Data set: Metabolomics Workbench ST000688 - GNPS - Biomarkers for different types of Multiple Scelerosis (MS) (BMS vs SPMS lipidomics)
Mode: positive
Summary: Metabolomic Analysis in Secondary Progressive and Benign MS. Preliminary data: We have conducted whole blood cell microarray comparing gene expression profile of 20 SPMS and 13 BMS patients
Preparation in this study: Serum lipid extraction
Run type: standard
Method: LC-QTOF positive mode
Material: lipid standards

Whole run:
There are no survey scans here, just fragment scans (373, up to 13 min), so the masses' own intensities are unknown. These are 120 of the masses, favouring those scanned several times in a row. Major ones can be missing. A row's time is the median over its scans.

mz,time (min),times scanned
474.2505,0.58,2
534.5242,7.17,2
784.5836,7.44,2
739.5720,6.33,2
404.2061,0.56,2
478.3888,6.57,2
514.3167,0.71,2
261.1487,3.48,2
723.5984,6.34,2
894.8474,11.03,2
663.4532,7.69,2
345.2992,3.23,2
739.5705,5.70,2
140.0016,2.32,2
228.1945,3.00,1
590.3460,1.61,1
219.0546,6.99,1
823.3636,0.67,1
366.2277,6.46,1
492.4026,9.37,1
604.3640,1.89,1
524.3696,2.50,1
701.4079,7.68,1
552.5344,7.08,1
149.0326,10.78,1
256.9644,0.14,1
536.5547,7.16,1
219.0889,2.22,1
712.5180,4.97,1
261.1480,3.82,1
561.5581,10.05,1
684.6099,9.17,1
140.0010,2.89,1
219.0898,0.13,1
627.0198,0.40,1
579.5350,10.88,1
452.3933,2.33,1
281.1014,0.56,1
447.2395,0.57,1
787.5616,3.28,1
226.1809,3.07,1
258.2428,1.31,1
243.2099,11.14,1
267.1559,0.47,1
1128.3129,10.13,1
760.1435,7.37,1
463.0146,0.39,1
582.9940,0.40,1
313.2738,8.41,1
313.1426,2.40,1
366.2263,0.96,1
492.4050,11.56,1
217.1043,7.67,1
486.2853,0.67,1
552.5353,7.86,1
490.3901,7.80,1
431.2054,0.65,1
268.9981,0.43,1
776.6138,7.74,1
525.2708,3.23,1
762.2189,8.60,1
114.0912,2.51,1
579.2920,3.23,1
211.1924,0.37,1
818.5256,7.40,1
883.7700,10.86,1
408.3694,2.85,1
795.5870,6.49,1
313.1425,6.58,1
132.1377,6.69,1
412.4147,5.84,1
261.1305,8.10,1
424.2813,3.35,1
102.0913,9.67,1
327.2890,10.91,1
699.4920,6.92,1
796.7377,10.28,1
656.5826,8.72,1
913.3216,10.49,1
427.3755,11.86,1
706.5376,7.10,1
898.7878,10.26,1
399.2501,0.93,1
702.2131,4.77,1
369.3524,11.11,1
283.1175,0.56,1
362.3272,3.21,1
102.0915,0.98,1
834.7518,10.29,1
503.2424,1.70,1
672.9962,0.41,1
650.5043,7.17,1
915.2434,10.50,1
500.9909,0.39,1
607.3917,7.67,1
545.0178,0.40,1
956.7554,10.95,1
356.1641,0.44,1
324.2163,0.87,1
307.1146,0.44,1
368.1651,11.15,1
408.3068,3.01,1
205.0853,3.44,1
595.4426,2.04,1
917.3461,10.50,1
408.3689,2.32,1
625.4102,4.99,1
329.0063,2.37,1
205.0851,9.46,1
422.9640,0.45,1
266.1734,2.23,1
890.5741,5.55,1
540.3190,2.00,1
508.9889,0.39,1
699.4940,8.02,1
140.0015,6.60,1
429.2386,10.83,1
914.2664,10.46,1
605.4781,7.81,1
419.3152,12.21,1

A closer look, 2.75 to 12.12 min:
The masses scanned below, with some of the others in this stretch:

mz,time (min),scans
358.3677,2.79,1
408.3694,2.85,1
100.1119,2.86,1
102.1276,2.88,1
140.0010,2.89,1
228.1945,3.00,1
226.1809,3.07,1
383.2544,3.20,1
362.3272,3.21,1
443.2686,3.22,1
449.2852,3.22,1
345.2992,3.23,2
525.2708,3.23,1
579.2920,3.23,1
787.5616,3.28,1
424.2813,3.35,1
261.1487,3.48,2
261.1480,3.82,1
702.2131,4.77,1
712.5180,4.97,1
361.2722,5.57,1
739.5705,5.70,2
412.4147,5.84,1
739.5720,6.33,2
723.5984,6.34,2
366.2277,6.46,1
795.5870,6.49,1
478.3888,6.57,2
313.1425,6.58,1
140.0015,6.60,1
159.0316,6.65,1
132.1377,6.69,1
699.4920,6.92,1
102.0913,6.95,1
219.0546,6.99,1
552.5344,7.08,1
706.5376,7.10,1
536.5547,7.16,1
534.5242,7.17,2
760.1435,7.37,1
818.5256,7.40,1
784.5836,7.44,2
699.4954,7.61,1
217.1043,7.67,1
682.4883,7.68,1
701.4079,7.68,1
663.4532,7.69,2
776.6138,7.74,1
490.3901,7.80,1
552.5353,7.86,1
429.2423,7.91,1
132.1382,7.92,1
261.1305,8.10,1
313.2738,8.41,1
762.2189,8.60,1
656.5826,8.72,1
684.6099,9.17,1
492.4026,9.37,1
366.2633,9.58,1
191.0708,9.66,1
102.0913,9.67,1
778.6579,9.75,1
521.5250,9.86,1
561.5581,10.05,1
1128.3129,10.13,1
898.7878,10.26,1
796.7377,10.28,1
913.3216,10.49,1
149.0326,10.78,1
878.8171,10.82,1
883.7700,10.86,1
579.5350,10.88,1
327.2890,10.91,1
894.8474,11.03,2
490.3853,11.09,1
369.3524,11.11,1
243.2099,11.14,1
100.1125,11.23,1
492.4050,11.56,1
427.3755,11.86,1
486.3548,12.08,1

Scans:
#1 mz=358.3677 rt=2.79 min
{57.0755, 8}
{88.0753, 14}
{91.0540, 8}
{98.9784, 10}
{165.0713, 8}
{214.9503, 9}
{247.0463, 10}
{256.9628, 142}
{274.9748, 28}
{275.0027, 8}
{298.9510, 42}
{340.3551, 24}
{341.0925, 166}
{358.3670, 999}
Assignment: Ion formula probably C22H48NO2+.

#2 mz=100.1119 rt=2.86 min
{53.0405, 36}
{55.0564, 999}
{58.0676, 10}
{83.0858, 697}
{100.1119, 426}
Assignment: Ion formula probably C6H14N+. A better scan would help confirm this.

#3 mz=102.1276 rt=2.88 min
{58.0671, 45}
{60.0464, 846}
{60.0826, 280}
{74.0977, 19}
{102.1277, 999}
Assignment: Ion formula probably C6H16N+.

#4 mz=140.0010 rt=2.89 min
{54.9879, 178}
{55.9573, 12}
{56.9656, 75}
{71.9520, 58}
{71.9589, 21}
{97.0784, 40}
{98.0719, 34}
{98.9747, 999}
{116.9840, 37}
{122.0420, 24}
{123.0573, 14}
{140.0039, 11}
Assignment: Likely inorganic or metal-containing ion. Confidence 0.80.

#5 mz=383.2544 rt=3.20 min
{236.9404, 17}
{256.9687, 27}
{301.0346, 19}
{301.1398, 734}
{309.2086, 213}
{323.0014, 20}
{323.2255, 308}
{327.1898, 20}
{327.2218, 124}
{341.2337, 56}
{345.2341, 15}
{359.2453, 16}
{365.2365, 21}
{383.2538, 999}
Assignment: Ion formula C20H40KO4+; adduct and structure open. This ion alone may not settle the call.

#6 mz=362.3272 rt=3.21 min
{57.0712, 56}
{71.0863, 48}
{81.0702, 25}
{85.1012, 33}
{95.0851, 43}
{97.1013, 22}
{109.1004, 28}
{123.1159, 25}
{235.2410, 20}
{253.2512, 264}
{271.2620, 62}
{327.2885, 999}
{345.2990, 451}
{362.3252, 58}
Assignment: Probably MG 17:0, C20H40O4, as [M+NH4]+. Confidence 0.83.
Peak assignments:
- m/z 95.0851 C7H11+
- m/z 253.2512 C17H33O+
- m/z 271.2620 C17H35O2+ (C3H9NO2 lost)
- m/z 327.2885 C20H39O3+ (H2O + NH3 lost)
- m/z 345.2990 C20H41O4+ (NH3 lost)
- m/z 362.3252 precursor

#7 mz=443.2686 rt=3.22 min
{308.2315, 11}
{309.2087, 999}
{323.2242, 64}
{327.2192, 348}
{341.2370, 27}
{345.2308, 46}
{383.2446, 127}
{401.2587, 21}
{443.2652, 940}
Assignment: Neutral losses: C2H4O2 to 383.2446. Tentative formulas, best first: C20H45O6P2+, score 0.14.

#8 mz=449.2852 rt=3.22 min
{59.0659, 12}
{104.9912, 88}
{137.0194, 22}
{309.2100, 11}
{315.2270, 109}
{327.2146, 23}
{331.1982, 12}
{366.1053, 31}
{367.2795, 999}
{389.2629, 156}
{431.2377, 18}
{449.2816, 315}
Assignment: Neutral losses: C2H4O2 to 389.2629. Tentative formulas, best first: C21H41N2O8+, score 0.20.

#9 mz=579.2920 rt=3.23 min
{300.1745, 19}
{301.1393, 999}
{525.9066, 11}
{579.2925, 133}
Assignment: Ion formula probably C32H44NaO8+. Confidence 0.84.
Peak assignments:
- m/z 301.1393 C16H22NaO4+
- m/z 579.2925 precursor

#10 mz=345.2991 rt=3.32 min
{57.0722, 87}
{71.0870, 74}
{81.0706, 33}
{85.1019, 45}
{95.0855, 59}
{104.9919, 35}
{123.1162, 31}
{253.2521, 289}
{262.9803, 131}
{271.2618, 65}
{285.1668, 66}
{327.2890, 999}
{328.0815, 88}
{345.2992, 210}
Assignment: Comes out with scan 6, and the two masses fit one molecule, C20H40O4, as [M+NH4]+ there and [M+H]+ here. A weak lead: MG 17:0, C20H40O4, [M+H]+. Confidence 0.62.
Peak assignments:
- m/z 85.1019 C6H13+
- m/z 95.0855 C7H11+
- m/z 253.2521 C17H33O+ (C3H8O3 lost)
- m/z 271.2618 C17H35O2+ (C3H6O2 lost)
- m/z 327.2890 C20H39O3+ (H2O lost)
- m/z 345.2992 precursor

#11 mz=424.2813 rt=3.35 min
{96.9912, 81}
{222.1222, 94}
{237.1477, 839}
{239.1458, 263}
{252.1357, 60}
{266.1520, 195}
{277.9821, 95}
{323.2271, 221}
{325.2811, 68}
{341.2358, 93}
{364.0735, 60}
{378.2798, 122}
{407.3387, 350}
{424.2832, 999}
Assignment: No annotation.

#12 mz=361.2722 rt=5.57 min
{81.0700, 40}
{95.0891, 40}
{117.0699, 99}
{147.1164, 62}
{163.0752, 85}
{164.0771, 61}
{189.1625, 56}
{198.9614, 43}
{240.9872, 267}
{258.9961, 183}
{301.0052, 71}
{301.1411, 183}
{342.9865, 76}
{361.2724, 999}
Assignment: Low-mass fragments fit 147.1164 C11H15+, 117.0699 C9H9+, 81.0700 C6H9+.

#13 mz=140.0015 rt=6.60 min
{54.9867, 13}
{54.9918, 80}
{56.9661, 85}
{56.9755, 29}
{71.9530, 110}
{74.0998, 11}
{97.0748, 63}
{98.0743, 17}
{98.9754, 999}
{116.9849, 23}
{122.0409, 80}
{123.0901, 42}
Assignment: Likely inorganic or metal-containing ion. Confidence 0.80.

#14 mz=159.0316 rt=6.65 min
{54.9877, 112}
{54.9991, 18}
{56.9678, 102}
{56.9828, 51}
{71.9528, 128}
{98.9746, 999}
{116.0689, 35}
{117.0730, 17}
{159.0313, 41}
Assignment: Likely inorganic or metal-containing ion. Confidence 0.80.

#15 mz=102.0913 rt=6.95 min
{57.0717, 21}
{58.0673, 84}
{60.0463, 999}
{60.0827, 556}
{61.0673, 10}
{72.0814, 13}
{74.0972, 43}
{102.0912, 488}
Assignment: Ion formula probably C5H12NO+.

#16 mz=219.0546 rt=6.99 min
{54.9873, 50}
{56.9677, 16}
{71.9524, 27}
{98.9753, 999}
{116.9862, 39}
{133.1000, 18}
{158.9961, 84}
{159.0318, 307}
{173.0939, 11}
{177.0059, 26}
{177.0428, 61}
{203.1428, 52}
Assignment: Likely metal adduct ion. Confidence 0.60.

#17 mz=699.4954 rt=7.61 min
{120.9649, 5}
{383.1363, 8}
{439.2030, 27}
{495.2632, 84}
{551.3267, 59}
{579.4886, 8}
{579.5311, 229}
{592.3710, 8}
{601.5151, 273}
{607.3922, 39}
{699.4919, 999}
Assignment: A weak lead: PA 34:0, C37H73O8P, [M+Na]+. This ion alone may not settle the call. Confidence 0.63.
Peak assignments:
- m/z 579.5311 C35H72NaO4+
- m/z 601.5151 C37H70NaO4+ (H3PO4 lost)
- m/z 699.4919 precursor

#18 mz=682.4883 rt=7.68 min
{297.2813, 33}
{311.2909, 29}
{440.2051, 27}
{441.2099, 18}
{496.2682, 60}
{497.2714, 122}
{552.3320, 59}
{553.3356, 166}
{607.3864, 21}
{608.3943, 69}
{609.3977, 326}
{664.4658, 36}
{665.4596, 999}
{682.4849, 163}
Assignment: Neutral losses: NH3 to 665.4596.

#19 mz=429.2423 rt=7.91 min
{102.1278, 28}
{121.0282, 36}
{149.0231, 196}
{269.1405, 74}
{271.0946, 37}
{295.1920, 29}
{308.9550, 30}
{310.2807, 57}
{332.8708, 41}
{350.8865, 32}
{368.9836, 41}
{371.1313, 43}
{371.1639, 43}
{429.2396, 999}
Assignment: Low-mass fragments fit 102.1278 C6H16N+.

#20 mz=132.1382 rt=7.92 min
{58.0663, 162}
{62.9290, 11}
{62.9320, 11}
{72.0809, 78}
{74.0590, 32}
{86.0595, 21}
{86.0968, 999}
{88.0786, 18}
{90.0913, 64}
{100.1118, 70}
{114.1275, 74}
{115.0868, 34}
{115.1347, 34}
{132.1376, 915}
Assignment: C7H18NO+; most likely C7H17NO as [M+H]+. No structure assigned. Confidence 0.78. Class: Organonitrogen compounds.
Candidates for C7H17NO [M+H]+, with the chance of each:
- 0.13 N-methyl-N-propylpropan-1-amine oxide, CCC[N+](C)([O-])CCC (in silico)
- 0.87 other
Peak assignments:
- m/z 72.0809 C4H10N+ (C3H8O lost)
- m/z 86.0968 C5H12N+ (C2H6O lost)
- m/z 90.0913 C4H12NO+ (C3H6 lost)
- m/z 100.1118 C6H14N+ (CH4O lost)
- m/z 114.1275 C7H16N+ (H2O lost)
- m/z 132.1376 precursor

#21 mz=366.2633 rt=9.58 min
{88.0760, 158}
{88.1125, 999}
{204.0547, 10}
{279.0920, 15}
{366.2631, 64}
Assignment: Ion formula probably C21H36NO4+. Confidence 0.85.
Peak assignments:
- m/z 88.0760 C4H10NO+
- m/z 88.1125 C5H14N+
- m/z 366.2631 precursor

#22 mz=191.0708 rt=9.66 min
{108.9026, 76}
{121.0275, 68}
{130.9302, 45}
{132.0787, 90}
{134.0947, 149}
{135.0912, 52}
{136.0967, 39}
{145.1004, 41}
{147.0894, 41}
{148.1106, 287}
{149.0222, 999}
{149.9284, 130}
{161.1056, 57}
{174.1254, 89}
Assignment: Tentative formulas, best first: C11H11O3+, score 0.30.

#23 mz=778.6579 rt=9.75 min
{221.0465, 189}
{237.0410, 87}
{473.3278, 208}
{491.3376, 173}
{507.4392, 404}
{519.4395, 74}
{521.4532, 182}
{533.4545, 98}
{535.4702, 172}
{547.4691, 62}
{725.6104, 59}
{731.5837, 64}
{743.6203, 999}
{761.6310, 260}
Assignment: Neutral losses: NH3 to 761.6310, H2O + NH3 to 743.6203.

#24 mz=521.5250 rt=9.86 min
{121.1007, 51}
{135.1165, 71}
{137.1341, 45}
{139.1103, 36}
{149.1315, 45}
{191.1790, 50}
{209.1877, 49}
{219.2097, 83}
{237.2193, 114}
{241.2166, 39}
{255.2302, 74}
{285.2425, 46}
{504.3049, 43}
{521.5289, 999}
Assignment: Low-mass fragments fit 149.1315 C11H17+, 135.1165 C10H15+, 121.1007 C9H13+.

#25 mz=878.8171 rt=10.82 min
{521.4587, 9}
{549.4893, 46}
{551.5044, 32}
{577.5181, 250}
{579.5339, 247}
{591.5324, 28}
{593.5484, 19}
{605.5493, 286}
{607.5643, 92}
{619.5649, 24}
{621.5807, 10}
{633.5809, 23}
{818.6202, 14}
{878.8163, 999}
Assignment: triacylglycerol; TG 52:1; C55H104O6; [M+NH4]+.
Peak assignments:
- m/z 551.5044 C35H67O4+
- m/z 577.5181 C37H69O4+
- m/z 579.5339 C37H71O4+
- m/z 591.5324 C38H71O4+
- m/z 593.5484 C38H73O4+
- m/z 605.5493 C39H73O4+
- m/z 607.5643 C39H75O4+
- m/z 619.5649 C40H75O4+
- m/z 633.5809 C41H77O4+
- m/z 878.8163 precursor

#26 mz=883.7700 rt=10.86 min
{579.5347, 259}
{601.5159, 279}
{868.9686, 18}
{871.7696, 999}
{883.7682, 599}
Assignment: Elutes with scan 25, and together they fit one molecule, C55H104O6, as [M+NH4]+ there and [M+Na]+ here. The ion is then C55H104NaO6+.
Peak assignments:
- m/z 579.5347 C37H71O4+
- m/z 883.7682 precursor

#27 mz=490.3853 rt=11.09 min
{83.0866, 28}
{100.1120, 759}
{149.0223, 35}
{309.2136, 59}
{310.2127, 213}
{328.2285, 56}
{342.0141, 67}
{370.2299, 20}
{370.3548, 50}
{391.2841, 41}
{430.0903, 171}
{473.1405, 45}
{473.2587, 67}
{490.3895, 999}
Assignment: Low-mass fragments fit 100.1120 C6H14N+. Tentative formulas, best first: C30H52NO4+, score 0.10.

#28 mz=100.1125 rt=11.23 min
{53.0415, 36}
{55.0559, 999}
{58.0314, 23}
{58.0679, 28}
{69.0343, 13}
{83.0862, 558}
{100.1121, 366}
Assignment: Ion formula C6H14N+; adduct and structure open.

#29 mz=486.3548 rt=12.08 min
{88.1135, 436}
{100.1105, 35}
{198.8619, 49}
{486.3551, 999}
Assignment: Ion formula probably C28H49NNaO4+. This ion alone may not settle the call.

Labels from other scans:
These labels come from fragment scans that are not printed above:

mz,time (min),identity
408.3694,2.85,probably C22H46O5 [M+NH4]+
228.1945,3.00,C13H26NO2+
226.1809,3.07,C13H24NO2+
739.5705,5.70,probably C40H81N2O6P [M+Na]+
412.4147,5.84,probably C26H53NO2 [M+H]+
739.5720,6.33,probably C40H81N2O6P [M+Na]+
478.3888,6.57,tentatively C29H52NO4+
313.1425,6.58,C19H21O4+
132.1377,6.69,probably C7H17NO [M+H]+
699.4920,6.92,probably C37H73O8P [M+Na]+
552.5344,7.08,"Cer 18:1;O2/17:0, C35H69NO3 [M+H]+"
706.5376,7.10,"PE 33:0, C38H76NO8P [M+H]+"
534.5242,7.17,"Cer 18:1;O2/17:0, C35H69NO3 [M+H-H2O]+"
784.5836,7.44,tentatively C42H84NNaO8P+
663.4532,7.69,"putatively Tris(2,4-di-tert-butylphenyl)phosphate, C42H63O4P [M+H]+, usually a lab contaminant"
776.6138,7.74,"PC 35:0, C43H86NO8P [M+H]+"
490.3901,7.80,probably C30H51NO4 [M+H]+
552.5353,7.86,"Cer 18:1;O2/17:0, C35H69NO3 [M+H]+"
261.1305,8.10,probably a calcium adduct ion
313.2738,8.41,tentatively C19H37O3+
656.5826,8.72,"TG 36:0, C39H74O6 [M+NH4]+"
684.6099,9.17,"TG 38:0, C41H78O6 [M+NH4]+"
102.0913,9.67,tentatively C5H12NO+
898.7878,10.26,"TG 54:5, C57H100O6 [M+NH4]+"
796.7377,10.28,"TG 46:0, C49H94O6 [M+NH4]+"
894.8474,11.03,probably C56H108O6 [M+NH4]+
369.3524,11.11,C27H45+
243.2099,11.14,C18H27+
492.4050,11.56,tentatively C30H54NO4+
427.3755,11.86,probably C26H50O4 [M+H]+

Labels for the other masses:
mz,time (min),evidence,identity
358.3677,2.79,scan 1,tentatively C22H48NO2+
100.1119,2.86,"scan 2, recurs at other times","tentatively C6H14N+ (perhaps background, or a peak's tail)"
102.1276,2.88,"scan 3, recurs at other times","tentatively C6H16N+ (perhaps background, or a peak's tail)"
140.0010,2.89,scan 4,probably an inorganic or metal-containing ion
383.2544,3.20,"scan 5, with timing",probably [M+K]+ of the molecule that gives 362.3272 (likely MG 17:0)
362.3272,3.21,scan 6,"likely MG 17:0, C20H40O4 [M+NH4]+"
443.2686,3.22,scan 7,unknown
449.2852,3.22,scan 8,unknown
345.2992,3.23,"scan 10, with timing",probably [M+H]+ of the molecule that gives 362.3272 (likely MG 17:0)
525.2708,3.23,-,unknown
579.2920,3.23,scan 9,tentatively C32H44NaO8+
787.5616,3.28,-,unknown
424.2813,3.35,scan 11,unknown
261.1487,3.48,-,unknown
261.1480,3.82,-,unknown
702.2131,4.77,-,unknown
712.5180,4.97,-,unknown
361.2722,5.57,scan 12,unknown
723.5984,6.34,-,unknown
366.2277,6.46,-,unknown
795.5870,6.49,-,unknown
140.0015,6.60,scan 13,probably an inorganic or metal-containing ion
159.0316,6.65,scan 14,probably an inorganic or metal-containing ion
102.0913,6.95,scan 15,tentatively C5H12NO+
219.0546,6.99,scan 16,probably a metal adduct ion
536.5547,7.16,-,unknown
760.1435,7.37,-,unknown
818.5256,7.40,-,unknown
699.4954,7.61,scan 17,"tentatively PA 34:0, C37H73O8P [M+Na]+"
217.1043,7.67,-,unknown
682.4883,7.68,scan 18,unknown
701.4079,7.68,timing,"probably [M+K]+ of the molecule that gives 663.4532 (putatively Tris(2,4-di-tert-butylphenyl)phosphate), usually a lab contaminant"
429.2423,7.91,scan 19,unknown
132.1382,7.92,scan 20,probably C7H17NO [M+H]+
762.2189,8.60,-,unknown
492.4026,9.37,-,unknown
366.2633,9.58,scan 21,tentatively C21H36NO4+
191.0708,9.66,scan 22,unknown
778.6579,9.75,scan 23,unknown
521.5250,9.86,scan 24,unknown
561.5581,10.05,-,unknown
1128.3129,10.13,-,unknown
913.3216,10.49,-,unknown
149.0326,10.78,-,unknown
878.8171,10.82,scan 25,"TG 52:1, C55H104O6 [M+NH4]+"
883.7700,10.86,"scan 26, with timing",probably [M+Na]+ of the molecule that gives 878.8171 (TG 52:1)
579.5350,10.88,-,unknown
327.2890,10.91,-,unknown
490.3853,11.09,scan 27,unknown
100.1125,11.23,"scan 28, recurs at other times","probably C6H14N+ (perhaps background, or a peak's tail)"
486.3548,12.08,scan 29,tentatively C28H49NNaO4+

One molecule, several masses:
- At 3.21 min, 3 masses probably come from one molecule, likely MG 17:0 (C20H40O4): 362.3272 [M+NH4]+, 345.2992 [M+H]+ and 383.2544 [M+K]+.
- At 7.69 min, 2 masses probably come from one molecule, putatively Tris(2,4-di-tert-butylphenyl)phosphate (C42H63O4P), usually a lab contaminant: 663.4532 [M+H]+ and 701.4079 [M+K]+.
- At 10.82 min, 2 masses probably come from one molecule, TG 52:1 (C55H104O6): 878.8171 [M+NH4]+ and 883.7700 [M+Na]+.